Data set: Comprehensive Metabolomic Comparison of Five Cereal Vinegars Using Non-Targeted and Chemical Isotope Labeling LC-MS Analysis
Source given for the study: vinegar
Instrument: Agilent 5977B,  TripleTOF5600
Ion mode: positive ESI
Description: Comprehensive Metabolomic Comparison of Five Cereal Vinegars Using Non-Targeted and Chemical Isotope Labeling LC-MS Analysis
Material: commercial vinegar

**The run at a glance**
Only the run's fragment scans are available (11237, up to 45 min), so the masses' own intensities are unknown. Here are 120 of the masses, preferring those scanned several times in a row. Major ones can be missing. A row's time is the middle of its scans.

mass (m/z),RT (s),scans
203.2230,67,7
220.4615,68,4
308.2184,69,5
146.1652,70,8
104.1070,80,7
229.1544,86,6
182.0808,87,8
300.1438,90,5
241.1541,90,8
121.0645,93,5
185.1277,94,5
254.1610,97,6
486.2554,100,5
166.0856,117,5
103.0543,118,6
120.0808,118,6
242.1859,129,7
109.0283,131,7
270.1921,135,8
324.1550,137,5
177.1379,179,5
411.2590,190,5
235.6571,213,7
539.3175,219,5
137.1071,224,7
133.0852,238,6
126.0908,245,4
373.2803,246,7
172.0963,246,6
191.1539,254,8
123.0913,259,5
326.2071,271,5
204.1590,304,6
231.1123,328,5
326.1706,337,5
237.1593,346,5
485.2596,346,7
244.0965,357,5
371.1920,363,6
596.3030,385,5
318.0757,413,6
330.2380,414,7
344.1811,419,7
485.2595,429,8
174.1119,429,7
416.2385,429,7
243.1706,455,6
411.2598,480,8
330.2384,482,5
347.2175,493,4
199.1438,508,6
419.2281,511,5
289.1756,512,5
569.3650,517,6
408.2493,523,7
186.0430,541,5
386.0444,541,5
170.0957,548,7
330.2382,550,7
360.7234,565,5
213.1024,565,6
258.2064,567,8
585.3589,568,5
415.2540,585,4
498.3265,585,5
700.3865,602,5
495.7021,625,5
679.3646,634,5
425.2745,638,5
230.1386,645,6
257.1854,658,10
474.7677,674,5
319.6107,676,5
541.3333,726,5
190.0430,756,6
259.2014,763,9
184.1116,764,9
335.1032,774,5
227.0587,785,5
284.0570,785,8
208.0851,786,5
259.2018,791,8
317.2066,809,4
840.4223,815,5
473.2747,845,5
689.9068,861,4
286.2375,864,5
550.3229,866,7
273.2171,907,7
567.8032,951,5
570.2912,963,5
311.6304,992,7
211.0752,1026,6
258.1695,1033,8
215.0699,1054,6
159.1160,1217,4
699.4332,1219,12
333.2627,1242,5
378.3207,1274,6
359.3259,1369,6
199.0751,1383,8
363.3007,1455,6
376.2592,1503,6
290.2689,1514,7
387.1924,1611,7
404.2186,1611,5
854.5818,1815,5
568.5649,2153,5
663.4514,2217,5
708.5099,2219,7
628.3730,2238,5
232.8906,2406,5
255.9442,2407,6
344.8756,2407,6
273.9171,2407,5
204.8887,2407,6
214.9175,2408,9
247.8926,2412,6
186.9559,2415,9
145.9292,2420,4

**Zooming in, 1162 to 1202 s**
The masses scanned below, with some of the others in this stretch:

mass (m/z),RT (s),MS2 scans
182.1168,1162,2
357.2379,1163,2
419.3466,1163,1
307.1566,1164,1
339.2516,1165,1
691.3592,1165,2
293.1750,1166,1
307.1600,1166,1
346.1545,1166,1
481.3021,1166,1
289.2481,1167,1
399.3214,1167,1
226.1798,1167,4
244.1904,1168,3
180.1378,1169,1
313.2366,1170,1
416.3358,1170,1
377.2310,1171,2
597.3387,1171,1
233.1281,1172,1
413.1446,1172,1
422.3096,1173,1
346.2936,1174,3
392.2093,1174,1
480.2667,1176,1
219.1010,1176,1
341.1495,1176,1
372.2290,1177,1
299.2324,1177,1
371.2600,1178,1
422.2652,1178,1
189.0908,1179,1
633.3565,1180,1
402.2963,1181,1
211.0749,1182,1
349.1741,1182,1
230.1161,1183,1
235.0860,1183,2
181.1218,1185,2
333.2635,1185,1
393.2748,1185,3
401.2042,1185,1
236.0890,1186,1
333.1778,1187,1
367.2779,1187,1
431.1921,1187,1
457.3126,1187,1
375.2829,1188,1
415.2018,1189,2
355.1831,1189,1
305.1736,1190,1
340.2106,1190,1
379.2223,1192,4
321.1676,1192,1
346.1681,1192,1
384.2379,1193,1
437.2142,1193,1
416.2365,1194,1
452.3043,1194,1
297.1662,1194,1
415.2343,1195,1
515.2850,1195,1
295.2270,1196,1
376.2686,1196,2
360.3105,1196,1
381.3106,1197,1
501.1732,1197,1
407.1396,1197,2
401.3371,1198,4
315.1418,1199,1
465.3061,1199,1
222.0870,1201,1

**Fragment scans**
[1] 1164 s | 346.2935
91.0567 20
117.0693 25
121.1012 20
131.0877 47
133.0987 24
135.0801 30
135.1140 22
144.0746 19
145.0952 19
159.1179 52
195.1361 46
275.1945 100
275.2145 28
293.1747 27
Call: By mass alone: 121.1012 C9H13+.

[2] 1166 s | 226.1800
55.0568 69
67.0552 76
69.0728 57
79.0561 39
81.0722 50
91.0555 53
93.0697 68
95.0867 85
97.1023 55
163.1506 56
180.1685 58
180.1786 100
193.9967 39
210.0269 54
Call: Ion C13H24NO2+, likely [M+H]+ of C13H23NO2; structure open. Some main peaks are unassigned, so the spectrum may be mixed.

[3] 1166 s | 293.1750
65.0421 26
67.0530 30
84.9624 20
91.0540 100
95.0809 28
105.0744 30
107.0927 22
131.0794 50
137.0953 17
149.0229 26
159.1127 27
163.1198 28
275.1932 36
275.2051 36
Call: Tentative composition C17H25O4+.

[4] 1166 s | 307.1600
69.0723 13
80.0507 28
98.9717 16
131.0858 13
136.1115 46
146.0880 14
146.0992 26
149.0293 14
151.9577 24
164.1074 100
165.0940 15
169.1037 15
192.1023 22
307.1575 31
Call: By mass alone: 80.0507 C5H6N+.

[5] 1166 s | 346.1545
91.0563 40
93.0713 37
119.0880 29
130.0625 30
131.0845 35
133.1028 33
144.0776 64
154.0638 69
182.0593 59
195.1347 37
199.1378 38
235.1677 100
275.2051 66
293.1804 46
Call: Unknown.

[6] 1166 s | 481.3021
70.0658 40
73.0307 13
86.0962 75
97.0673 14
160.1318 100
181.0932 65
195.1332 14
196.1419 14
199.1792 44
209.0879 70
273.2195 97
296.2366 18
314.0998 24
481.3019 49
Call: By mass alone: 86.0962 C5H12N+, 70.0658 C4H8N+. Possible markers: 86.0962 (leucine or isoleucine immonium), 70.0658 (proline immonium).

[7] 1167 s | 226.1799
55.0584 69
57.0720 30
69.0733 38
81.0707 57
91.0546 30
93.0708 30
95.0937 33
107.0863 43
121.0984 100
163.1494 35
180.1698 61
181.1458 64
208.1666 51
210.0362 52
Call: Tentative composition C13H24NO2+. Some main peaks are unassigned, so the spectrum may be mixed.

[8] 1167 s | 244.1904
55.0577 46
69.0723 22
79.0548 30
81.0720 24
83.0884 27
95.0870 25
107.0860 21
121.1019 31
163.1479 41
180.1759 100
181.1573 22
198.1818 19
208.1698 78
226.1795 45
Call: Ion C13H26NO3+, likely [M+H]+ of C13H25NO3; structure open. Confidence 0.94. Likely class: Fatty Acyls.
Assigned peaks: 79.0548 C6H7+ | 107.0860 C8H11+ | 121.1019 C9H13+ | 163.1479 C12H19+ | 180.1759 C12H22N+ | 208.1698 C13H22NO+ | 226.1795 C13H24NO2+
Candidates for C13H25NO3 [M+H]+, with the chance of each: 13-amino-13-oxotridecanoic acid, NC(=O)CCCCCCCCCCCC(=O)O (in silico) (21%) | none of these (79%)

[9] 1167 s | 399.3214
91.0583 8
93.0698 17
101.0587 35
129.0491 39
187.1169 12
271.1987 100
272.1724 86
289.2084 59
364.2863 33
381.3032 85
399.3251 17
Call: Neutral losses: H2O + NH3 to 364.2863. By mass alone: 93.0698 C7H9+.

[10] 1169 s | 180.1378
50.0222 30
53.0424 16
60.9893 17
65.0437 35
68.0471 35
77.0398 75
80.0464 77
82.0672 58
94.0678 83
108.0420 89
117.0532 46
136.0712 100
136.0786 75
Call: Tentative composition C11H18NO+.

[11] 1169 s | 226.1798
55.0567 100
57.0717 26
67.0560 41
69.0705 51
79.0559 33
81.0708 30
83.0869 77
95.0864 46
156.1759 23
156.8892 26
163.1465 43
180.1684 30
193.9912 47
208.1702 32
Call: Appears at about the same time as scan 8, and the two masses fit one molecule, C13H25NO3, as [M+H]+ there and [M+H-H2O]+ here. The ion is then C13H24NO2+.

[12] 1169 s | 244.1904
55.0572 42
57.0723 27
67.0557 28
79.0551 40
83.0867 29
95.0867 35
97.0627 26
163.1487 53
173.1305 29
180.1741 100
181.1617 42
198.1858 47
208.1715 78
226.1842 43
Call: The ion is C13H26NO3+.

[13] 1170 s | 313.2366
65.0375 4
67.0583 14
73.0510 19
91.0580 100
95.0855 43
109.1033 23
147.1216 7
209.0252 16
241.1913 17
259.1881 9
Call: The ion is C18H33O4+. A better scan would help confirm this. Some main peaks are unassigned, so the spectrum may be mixed.

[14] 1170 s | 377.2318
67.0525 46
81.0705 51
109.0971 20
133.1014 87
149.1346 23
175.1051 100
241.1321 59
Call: By mass alone: 133.1014 C10H13+, 81.0705 C6H9+.

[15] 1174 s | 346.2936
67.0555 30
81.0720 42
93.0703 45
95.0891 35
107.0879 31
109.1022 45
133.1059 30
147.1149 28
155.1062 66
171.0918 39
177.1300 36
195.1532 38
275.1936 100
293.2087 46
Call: By mass alone: 109.1022 C8H13+, 93.0703 C7H9+.

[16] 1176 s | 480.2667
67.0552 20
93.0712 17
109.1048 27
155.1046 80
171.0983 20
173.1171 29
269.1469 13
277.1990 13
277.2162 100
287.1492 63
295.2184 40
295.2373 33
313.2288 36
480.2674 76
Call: By mass alone: 93.0712 C7H9+, 67.0552 C5H7+.

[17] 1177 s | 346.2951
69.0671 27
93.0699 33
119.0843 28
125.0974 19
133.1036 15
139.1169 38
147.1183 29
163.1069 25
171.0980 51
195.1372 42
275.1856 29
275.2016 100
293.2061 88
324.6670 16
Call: Tentative composition C19H40NO4+. The call may need more than this one scan. Some main peaks are unassigned, so the spectrum may be mixed.

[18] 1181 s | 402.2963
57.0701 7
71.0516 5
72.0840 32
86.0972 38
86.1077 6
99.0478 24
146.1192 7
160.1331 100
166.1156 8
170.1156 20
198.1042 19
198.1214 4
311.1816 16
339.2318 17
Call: By mass alone: 86.0972 C5H12N+, 57.0701 C4H9+. Possible markers: 86.0972 (leucine or isoleucine immonium).

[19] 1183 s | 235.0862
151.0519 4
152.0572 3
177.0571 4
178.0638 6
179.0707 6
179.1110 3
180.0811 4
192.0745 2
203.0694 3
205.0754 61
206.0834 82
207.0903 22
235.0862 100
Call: Neutral losses: CH2O to 205.0754. Candidate ion formulas, none certain: C15H11N2O+ 0.85. If right, neutral C15H10N2O, [M+H]+. If C15H11N2O+: assigned ions: 205.0754 C14H9N2+, 180.0811 C13H10N+.

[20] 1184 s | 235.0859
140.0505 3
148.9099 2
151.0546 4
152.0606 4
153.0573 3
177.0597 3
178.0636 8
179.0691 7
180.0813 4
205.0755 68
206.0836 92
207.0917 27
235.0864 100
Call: Ion C15H11N2O+, likely [M+H]+ of C15H10N2O; structure open. Confidence 0.99.
Assigned peaks: 205.0755 C14H9N2+ | 206.0836 C14H10N2+• | 207.0917 C14H11N2+ | 235.0864 C15H11N2O+ (precursor)
Candidates for C15H10N2O [M+H]+, with the chance of each: 1-(furan-3-yl)-9H-pyrido[3,4-b]indole, c1ccc2c(c1)[nH]c1c(-c3ccoc3)nccc12 (8%) | 2,10-dihydropyrrolo[2,3-a]carbazole-3-carbaldehyde, O=CC1=c2ccc3c([nH]c4ccccc43)c2=NC1 (4%) | 1-(furan-2-yl)-9H-pyrido[3,4-b]indole, c1coc(-c2nccc3c2[nH]c2ccccc23)c1 (4%) | none of these (84%)

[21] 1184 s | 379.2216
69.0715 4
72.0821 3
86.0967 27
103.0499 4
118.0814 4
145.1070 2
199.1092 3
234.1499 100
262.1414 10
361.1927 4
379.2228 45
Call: Ion C20H31N2O5+, likely [M+H]+ of C20H30N2O5; structure open. Confidence 0.97. Likely class: Carboxylic acids and derivatives.
Assigned peaks: 86.0967 C5H12N+ | 103.0499 C3H7N2O2+ | 234.1499 C14H20NO2+ | 379.2228 C20H31N2O5+ (precursor)

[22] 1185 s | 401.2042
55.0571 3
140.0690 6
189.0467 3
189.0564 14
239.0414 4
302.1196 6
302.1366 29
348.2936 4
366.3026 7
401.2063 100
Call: Ion C20H30N2NaO5+, likely [M+Na]+ of C20H30N2O5; structure open. Confidence 0.91. Likely class: Carboxylic acids and derivatives. Another ion of the same compound would help confirm this.
Assigned peaks: 140.0690 C5H11NNaO2+ | 302.1366 C15H21NNaO4+ | 401.2063 C20H30N2NaO5+ (precursor)

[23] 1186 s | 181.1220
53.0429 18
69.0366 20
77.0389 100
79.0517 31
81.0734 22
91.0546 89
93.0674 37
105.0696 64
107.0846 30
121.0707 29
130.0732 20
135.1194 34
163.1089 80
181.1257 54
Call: By mass alone: 105.0696 C8H9+, 91.0546 C7H7+, 77.0389 C6H5+. Possible markers: 91.0546 (benzyl or tropylium).

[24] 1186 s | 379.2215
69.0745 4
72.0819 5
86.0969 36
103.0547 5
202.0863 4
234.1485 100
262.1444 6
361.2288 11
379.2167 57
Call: By mass alone: 103.0547 C8H7+, 86.0969 C5H12N+. Possible markers: 86.0969 (leucine or isoleucine immonium). Candidate ion formulas, none certain: C20H31N2O5+ 0.48.

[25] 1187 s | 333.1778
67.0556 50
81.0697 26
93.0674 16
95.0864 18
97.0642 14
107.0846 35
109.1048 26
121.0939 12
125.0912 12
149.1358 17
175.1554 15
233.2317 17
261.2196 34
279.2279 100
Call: By mass alone: 95.0864 C7H11+, 81.0697 C6H9+.

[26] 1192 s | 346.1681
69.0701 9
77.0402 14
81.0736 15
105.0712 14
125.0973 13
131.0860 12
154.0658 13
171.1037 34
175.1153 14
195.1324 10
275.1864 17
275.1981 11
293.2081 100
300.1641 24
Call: Neutral losses: CH2O2 to 300.1641. By mass alone: 131.0860 C10H11+, 125.0973 C8H13O+, 69.0701 C5H9+.

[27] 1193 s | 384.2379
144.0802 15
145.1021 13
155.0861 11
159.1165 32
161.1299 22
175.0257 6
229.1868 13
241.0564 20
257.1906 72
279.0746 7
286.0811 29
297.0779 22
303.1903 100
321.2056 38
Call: Tentative composition C20H34NO6+.

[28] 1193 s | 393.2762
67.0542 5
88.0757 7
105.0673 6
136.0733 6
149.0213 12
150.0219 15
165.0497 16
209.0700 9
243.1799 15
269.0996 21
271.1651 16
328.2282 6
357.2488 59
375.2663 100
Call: Neutral losses: H2O to 375.2663. By mass alone: 88.0757 C4H10NO+, 67.0542 C5H7+.

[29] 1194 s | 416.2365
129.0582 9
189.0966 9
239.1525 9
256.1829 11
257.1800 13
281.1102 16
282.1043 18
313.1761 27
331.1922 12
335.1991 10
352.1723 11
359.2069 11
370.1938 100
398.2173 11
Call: Not annotated.

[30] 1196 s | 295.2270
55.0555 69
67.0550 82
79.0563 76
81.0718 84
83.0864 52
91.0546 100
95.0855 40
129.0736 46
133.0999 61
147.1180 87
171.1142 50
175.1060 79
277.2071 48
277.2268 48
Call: The ion is C18H31O3+. A better scan would help confirm this.

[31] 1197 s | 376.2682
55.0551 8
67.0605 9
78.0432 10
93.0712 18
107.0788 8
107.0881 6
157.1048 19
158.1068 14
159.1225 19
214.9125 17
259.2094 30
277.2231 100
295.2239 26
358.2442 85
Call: Tentative composition C19H38NO6+.

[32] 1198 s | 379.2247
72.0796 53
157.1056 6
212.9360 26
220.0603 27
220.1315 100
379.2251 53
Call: Ion C20H31N2O5+, likely [M+H]+ of C20H30N2O5; structure open. A better scan would help confirm this. Confidence 0.77.
Assigned peaks: 220.0603 C11H10NO4+ | 379.2251 C20H31N2O5+ (precursor)

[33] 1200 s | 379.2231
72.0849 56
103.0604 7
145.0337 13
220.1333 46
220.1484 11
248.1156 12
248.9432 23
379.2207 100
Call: Tentative composition C21H27N6O+.

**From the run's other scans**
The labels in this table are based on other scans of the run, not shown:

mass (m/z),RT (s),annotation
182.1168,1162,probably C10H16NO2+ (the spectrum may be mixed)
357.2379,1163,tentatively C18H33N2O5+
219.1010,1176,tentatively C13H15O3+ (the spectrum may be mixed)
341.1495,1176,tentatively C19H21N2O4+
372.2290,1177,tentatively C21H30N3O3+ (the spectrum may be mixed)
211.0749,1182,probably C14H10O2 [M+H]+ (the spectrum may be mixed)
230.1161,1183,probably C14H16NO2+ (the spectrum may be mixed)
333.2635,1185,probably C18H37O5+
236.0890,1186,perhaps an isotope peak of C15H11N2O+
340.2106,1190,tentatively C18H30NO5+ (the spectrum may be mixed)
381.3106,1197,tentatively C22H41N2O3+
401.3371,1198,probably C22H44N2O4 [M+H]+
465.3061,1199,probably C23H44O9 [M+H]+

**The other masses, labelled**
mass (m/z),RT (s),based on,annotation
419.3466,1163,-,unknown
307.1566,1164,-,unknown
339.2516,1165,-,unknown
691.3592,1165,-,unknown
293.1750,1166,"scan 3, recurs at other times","tentatively C17H25O4+ (perhaps background, or a peak's tail)"
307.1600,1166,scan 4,unknown
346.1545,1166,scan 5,unknown
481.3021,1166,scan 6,unknown
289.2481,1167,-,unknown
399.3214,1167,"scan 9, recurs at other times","unknown (perhaps background, or a peak's tail)"
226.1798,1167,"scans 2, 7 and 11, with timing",probably [M+H-H2O]+ of the molecule that gives 244.1904 (C13H25NO3)
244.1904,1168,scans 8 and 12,probably C13H25NO3 [M+H]+
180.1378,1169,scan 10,tentatively C11H18NO+
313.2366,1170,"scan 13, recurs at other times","probably C18H33O4+ (the spectrum may be mixed) (perhaps background, or a peak's tail)"
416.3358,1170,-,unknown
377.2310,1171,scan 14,unknown
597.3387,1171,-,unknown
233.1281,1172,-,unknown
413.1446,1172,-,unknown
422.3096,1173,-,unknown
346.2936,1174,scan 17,tentatively C19H40NO4+ (the spectrum may be mixed)
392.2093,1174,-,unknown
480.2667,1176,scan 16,unknown
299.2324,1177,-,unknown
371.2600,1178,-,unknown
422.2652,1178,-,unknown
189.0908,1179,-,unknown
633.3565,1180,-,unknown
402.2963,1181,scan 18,unknown
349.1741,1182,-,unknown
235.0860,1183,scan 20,probably C15H10N2O [M+H]+
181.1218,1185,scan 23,unknown
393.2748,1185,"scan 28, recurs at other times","unknown (perhaps background, or a peak's tail)"
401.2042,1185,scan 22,probably C20H30N2O5 [M+Na]+
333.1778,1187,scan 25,unknown
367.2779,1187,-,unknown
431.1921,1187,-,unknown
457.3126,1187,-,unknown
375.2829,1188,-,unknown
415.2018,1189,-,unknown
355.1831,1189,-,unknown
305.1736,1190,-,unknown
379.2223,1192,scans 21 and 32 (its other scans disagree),probably C20H30N2O5 [M+H]+
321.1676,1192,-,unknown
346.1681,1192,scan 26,unknown
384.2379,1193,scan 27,tentatively C20H34NO6+
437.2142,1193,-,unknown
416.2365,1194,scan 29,unknown
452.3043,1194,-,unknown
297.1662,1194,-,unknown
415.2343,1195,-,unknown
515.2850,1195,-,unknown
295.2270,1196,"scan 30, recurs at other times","probably C18H31O3+ (perhaps background, or a peak's tail)"
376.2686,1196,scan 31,tentatively C19H38NO6+
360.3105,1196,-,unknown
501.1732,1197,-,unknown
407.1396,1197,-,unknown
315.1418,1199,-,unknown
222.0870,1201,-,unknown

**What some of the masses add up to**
- At 1168 s, 2 masses probably come from one molecule, C13H25NO3: 244.1904 [M+H]+ and 226.1798 [M+H-H2O]+.